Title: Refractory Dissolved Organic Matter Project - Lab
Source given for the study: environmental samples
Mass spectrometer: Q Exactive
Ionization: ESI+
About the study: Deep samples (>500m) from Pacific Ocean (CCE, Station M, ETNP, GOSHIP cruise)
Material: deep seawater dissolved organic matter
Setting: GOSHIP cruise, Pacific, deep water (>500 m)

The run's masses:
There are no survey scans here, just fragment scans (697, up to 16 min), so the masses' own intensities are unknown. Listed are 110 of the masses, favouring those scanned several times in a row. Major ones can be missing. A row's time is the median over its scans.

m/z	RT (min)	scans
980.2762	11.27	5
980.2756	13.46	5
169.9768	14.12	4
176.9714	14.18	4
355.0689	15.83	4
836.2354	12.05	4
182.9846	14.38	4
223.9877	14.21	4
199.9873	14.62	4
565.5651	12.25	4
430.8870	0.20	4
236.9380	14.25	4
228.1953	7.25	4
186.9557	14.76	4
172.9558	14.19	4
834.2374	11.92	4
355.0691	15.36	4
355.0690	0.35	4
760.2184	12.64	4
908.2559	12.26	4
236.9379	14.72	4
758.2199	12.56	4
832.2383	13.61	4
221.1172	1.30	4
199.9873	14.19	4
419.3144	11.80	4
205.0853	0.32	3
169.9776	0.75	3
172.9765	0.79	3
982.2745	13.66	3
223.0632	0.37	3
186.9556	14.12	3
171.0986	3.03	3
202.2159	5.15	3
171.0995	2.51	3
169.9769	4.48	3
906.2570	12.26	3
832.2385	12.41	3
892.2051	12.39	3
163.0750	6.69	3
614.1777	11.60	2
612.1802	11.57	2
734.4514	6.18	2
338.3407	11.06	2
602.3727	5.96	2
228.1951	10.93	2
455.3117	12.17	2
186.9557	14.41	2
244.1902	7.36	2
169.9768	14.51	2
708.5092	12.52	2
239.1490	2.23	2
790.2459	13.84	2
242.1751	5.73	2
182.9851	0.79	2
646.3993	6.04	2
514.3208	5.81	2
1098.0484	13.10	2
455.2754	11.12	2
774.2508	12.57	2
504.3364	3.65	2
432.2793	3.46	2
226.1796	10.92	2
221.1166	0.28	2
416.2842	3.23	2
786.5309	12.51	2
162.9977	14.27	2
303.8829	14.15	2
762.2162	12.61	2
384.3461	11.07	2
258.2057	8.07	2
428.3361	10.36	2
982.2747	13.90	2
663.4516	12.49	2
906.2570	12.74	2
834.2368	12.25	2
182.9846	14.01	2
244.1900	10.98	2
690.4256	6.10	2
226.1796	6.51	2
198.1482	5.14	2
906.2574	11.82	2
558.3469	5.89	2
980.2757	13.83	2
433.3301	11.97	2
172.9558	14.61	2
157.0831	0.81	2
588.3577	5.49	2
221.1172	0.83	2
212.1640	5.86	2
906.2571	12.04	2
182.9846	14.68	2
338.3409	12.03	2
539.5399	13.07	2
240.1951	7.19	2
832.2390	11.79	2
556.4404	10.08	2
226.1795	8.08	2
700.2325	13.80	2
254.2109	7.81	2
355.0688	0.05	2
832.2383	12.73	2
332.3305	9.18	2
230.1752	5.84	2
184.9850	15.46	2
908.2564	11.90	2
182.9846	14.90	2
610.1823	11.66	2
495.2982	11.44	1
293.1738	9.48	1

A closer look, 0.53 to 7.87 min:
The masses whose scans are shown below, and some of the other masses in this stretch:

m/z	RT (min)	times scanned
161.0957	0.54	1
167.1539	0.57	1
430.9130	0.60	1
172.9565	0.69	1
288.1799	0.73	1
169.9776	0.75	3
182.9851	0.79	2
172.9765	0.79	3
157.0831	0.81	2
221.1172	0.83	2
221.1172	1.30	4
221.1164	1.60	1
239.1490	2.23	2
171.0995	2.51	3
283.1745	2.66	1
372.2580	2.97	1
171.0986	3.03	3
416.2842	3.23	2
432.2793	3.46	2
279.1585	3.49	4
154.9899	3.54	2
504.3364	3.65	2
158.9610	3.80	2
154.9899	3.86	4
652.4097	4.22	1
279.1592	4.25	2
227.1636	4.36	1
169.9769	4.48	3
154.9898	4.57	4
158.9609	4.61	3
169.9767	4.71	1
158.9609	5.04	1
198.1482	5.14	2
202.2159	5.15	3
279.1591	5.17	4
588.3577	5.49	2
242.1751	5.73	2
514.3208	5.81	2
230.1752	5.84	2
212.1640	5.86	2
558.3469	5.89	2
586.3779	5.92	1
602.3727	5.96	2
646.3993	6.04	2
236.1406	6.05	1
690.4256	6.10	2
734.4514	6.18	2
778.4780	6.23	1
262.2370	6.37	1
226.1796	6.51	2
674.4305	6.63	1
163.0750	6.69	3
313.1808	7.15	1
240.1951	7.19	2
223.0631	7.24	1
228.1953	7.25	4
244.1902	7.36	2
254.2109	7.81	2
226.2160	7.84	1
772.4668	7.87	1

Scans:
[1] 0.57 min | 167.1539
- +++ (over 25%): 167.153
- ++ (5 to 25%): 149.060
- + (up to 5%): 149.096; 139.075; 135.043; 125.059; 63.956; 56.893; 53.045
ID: Best ion formula, uncertain: C10H19N2+.

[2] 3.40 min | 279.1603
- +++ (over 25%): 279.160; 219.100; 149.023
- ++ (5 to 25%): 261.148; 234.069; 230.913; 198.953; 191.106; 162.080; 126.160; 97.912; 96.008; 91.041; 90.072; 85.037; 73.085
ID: Precursor loses H2O to 261.148.

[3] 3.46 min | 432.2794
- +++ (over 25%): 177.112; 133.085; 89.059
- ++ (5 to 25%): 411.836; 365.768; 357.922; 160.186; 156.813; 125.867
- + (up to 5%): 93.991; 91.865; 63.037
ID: [M+NH4]+ of C18H38O10, probably Nonaethylene glycol, OCCOCCOCCOCCOCCOCCOCCOCCOCCO. (p = 0.84).
Peak formulas, by exact mass: 177.112 = C8H17O4+ (piece *CCOCCOCCOCCO) | 133.085 = C6H13O3+ (piece *CCOCCOCCO) | 89.059 = C4H9O2+ (piece *CCOCCO)
Ranked candidates for C18H38O10 [M+NH4]+: 84% Nonaethylene glycol, OCCOCCOCCOCCOCCOCCOCCOCCOCCO | 16% none of these

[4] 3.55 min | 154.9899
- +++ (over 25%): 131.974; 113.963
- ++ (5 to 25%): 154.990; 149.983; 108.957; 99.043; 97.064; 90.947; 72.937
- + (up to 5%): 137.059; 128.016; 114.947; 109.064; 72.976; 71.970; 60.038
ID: Reads as inorganic or metal-containing ion. (p = 0.80)

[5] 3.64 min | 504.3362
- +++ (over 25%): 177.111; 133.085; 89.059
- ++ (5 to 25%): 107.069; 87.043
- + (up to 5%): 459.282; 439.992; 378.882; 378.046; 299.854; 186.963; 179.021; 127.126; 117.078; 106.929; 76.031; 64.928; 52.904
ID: Tentatively CCOCCOCCOCCOCCOCCOCCOCCOCCOCCOCCO (C22H46O11, [M+NH4]+). (p = 0.62).
Peak formulas, by exact mass: 177.111 = C8H17O4+ | 133.085 = C6H13O3+ | 107.069 = C4H11O3+ | 89.059 = C4H9O2+ | 87.043 = C4H7O2+
Ranked candidates for C22H46O11 [M+NH4]+: 62% CCOCCOCCOCCOCCOCCOCCOCCOCCOCCOCCO | 3% OCCOCCOCCOCCOCCCCOCCOCCOCCOCCOCCO | 35% none of these

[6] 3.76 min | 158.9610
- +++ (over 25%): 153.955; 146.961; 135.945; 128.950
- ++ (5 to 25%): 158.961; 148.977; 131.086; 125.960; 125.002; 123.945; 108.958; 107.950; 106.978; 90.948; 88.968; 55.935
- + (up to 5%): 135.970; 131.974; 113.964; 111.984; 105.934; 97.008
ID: Reads as inorganic or metal-containing ion. (p = 0.80)

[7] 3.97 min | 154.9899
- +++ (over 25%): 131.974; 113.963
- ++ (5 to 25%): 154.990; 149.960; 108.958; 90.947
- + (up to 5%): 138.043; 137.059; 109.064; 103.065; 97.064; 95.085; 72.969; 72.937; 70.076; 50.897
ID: Reads as inorganic or metal-containing ion. (p = 0.80)

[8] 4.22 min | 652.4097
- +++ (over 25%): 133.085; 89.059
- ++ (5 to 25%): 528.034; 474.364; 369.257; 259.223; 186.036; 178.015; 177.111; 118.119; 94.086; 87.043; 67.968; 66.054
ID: [M+NH4]+ of C28H58O15, probably HO-PEG14-OH, OCCOCCOCCOCCOCCOCCOCCOCCOCCOCCOCCOCCOCCOCCO. (p = 0.83).
Peak formulas, by exact mass: 177.111 = C8H17O4+ (piece *CCOCCOCCOCCO) | 133.085 = C6H13O3+ (piece *CCOCCOCCO) | 89.059 = C4H9O2+ (piece *CCOCCO) | 87.043 = C4H7O2+
Ranked candidates for C28H58O15 [M+NH4]+: 83% HO-PEG14-OH, OCCOCCOCCOCCOCCOCCOCCOCCOCCOCCOCCOCCOCCOCCO | 17% none of these

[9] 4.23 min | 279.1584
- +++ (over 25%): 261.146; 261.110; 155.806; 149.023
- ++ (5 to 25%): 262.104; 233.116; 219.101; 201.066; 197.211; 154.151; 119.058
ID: Likely formula C16H22O4 ([M+H]+, ion C16H23O4+).

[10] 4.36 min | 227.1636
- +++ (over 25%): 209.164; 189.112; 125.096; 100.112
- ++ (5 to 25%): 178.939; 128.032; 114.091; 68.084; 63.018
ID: Best ion formula, uncertain: C13H23O3+. The call may need more than this one scan.

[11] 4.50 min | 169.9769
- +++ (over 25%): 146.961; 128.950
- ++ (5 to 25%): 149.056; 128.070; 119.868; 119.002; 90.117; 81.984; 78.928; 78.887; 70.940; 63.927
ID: Reads as inorganic or metal-containing ion. A better scan would help confirm this. (p = 0.78)

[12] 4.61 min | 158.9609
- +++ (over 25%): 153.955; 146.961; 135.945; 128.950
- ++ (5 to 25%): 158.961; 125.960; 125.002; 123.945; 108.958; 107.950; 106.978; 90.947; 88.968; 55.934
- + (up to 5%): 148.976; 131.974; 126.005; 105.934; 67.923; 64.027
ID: Reads as inorganic or metal-containing ion. (p = 0.80)

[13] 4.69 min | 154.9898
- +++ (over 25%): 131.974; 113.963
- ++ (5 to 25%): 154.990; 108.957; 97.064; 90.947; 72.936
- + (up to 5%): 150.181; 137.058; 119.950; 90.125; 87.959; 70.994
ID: Reads as inorganic or metal-containing ion. (p = 0.80)

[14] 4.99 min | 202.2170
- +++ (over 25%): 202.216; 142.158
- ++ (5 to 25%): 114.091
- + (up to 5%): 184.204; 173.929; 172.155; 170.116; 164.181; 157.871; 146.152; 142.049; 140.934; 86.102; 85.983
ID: Candidate ion formulas, none certain: C12H28NO+, score 0.57. The first would be C12H27NO as [M+H]+. Assuming C12H28NO+: fragments: 184.204 C12H26N+, 142.158 C9H20N+.

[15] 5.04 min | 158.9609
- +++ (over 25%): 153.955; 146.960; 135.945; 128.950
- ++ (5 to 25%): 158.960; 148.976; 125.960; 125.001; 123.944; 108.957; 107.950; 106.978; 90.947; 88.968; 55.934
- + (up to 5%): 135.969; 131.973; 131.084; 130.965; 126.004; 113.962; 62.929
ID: Reads as inorganic or metal-containing ion. (p = 0.80)

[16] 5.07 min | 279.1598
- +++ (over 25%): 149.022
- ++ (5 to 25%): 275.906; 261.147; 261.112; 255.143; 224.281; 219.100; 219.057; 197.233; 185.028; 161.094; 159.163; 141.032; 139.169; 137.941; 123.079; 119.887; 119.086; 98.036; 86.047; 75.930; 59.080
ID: Best ion formula, uncertain: C16H23O4+. A better scan would help confirm this.

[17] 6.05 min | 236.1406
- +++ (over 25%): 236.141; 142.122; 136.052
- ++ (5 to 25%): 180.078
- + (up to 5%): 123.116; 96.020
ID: Candidate ion formulas, none certain: C10H23NO3P+, score 0.09. Precursor loses C4H8 to 180.078. Fragments with one fitting formula: 142.122 C8H16NO+, 123.116 C9H15+.

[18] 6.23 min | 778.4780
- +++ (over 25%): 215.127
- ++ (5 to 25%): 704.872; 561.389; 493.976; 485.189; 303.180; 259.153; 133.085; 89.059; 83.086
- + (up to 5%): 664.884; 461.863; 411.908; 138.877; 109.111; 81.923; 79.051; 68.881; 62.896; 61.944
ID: Fragments with one fitting formula: 133.085 C6H13O3+, 89.059 C4H9O2+.

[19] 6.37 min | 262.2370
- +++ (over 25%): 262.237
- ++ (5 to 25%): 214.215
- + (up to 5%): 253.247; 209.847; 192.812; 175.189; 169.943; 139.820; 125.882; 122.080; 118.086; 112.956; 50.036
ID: Best ion formula, uncertain: C14H32NO3+.

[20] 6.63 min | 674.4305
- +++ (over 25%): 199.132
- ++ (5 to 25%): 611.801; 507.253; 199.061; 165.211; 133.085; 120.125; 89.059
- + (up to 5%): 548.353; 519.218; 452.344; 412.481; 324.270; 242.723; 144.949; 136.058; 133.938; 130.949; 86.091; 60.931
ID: Likely formula C31H60O14 ([M+NH4]+, ion C31H64NO14+). A better scan would help confirm this. (p = 0.71).
Peak formulas, by exact mass: 199.132 = C11H19O3+ | 133.085 = C6H13O3+ | 89.059 = C4H9O2+

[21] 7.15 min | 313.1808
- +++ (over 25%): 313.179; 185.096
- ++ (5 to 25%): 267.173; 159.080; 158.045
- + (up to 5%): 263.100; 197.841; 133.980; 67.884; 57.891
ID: Best ion formula, uncertain: C20H25O3+. A better scan would help confirm this. (p = 0.64).
Peak formulas, by exact mass: 313.179 = C20H25O3+ precursor | 267.173 = C19H23O+ (CH2O2 lost) | 185.096 = C13H13O+ | 159.080 = C11H11O+
Ranked candidates: 5% C=C(C)c1ccc2c(c1)C(=O)CC1C(C)(C(=O)O)CCCC21C as [M+H]+ (in silico) | 5% 15-Hydroxy-7-oxodehydroabietic acid, CC(C)(O)c1ccc2c(c1)C(=O)CC1C(C)(C(=O)O)CCCC21C as [M+H-H2O]+ | 90% none of these

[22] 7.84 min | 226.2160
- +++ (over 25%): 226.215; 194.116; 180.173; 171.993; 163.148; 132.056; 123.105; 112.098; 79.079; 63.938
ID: Ion formula C14H28NO+; adduct and structure open.

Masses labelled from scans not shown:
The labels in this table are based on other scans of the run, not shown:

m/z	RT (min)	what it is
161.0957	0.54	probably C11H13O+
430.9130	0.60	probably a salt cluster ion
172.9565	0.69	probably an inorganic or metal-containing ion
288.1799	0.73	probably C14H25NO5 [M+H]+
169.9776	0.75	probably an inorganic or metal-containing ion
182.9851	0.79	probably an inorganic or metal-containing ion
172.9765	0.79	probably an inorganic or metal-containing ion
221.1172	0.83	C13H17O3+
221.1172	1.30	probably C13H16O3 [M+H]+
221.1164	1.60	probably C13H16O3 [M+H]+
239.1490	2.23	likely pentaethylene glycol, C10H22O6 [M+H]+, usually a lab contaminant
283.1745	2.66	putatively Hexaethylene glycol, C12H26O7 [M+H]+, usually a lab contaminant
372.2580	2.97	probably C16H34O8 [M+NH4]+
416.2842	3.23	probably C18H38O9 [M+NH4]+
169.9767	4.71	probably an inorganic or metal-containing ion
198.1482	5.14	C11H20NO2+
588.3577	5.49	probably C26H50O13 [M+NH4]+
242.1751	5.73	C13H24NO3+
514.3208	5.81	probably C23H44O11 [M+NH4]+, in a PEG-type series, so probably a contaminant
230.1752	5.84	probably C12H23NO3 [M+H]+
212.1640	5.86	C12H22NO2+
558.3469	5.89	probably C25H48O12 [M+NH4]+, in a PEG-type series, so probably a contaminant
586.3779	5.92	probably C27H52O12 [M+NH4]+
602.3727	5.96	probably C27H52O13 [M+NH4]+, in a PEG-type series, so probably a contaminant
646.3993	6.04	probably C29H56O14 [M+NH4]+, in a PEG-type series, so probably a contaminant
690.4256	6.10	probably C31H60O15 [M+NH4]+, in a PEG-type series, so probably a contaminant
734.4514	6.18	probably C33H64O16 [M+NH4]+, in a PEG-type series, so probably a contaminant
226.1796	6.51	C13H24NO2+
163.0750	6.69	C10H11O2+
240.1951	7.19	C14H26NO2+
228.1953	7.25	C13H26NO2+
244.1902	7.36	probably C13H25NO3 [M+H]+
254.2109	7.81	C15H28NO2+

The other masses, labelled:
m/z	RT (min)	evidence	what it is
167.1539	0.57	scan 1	tentatively C10H19N2+
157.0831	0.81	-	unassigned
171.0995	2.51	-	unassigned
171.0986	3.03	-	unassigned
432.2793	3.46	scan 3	likely Nonaethylene glycol, C18H38O10 [M+NH4]+, usually a lab contaminant
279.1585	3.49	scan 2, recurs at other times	unassigned (perhaps background, or a peak's tail)
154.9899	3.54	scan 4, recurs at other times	probably an inorganic or metal-containing ion (perhaps background, or a peak's tail)
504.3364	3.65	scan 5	tentatively CCOCCOCCOCCOCCOCCOCCOCCOCCOCCOCCO, C22H46O11 [M+NH4]+, usually a lab contaminant
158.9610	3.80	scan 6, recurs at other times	probably an inorganic or metal-containing ion (perhaps background, or a peak's tail)
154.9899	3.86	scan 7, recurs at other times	probably an inorganic or metal-containing ion (perhaps background, or a peak's tail)
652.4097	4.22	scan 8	likely HO-PEG14-OH, C28H58O15 [M+NH4]+, usually a lab contaminant
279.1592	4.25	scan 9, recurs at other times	probably C16H22O4 [M+H]+ (perhaps background, or a peak's tail)
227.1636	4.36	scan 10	tentatively C13H23O3+
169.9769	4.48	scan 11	probably an inorganic or metal-containing ion
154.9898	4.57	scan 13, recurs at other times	probably an inorganic or metal-containing ion (perhaps background, or a peak's tail)
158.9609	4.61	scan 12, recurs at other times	probably an inorganic or metal-containing ion (perhaps background, or a peak's tail)
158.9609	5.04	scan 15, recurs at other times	probably an inorganic or metal-containing ion (perhaps background, or a peak's tail)
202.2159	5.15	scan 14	unassigned
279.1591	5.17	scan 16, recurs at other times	tentatively C16H23O4+ (perhaps background, or a peak's tail)
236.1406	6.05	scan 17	unassigned
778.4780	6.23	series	likely a PEG-type polymer or detergent, one of a series 44.026 Da apart in neutral mass
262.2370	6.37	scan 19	tentatively C14H32NO3+
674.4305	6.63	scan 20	probably C31H60O14 [M+NH4]+
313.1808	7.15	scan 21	tentatively C20H25O3+
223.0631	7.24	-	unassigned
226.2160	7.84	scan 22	probably C14H28NO+
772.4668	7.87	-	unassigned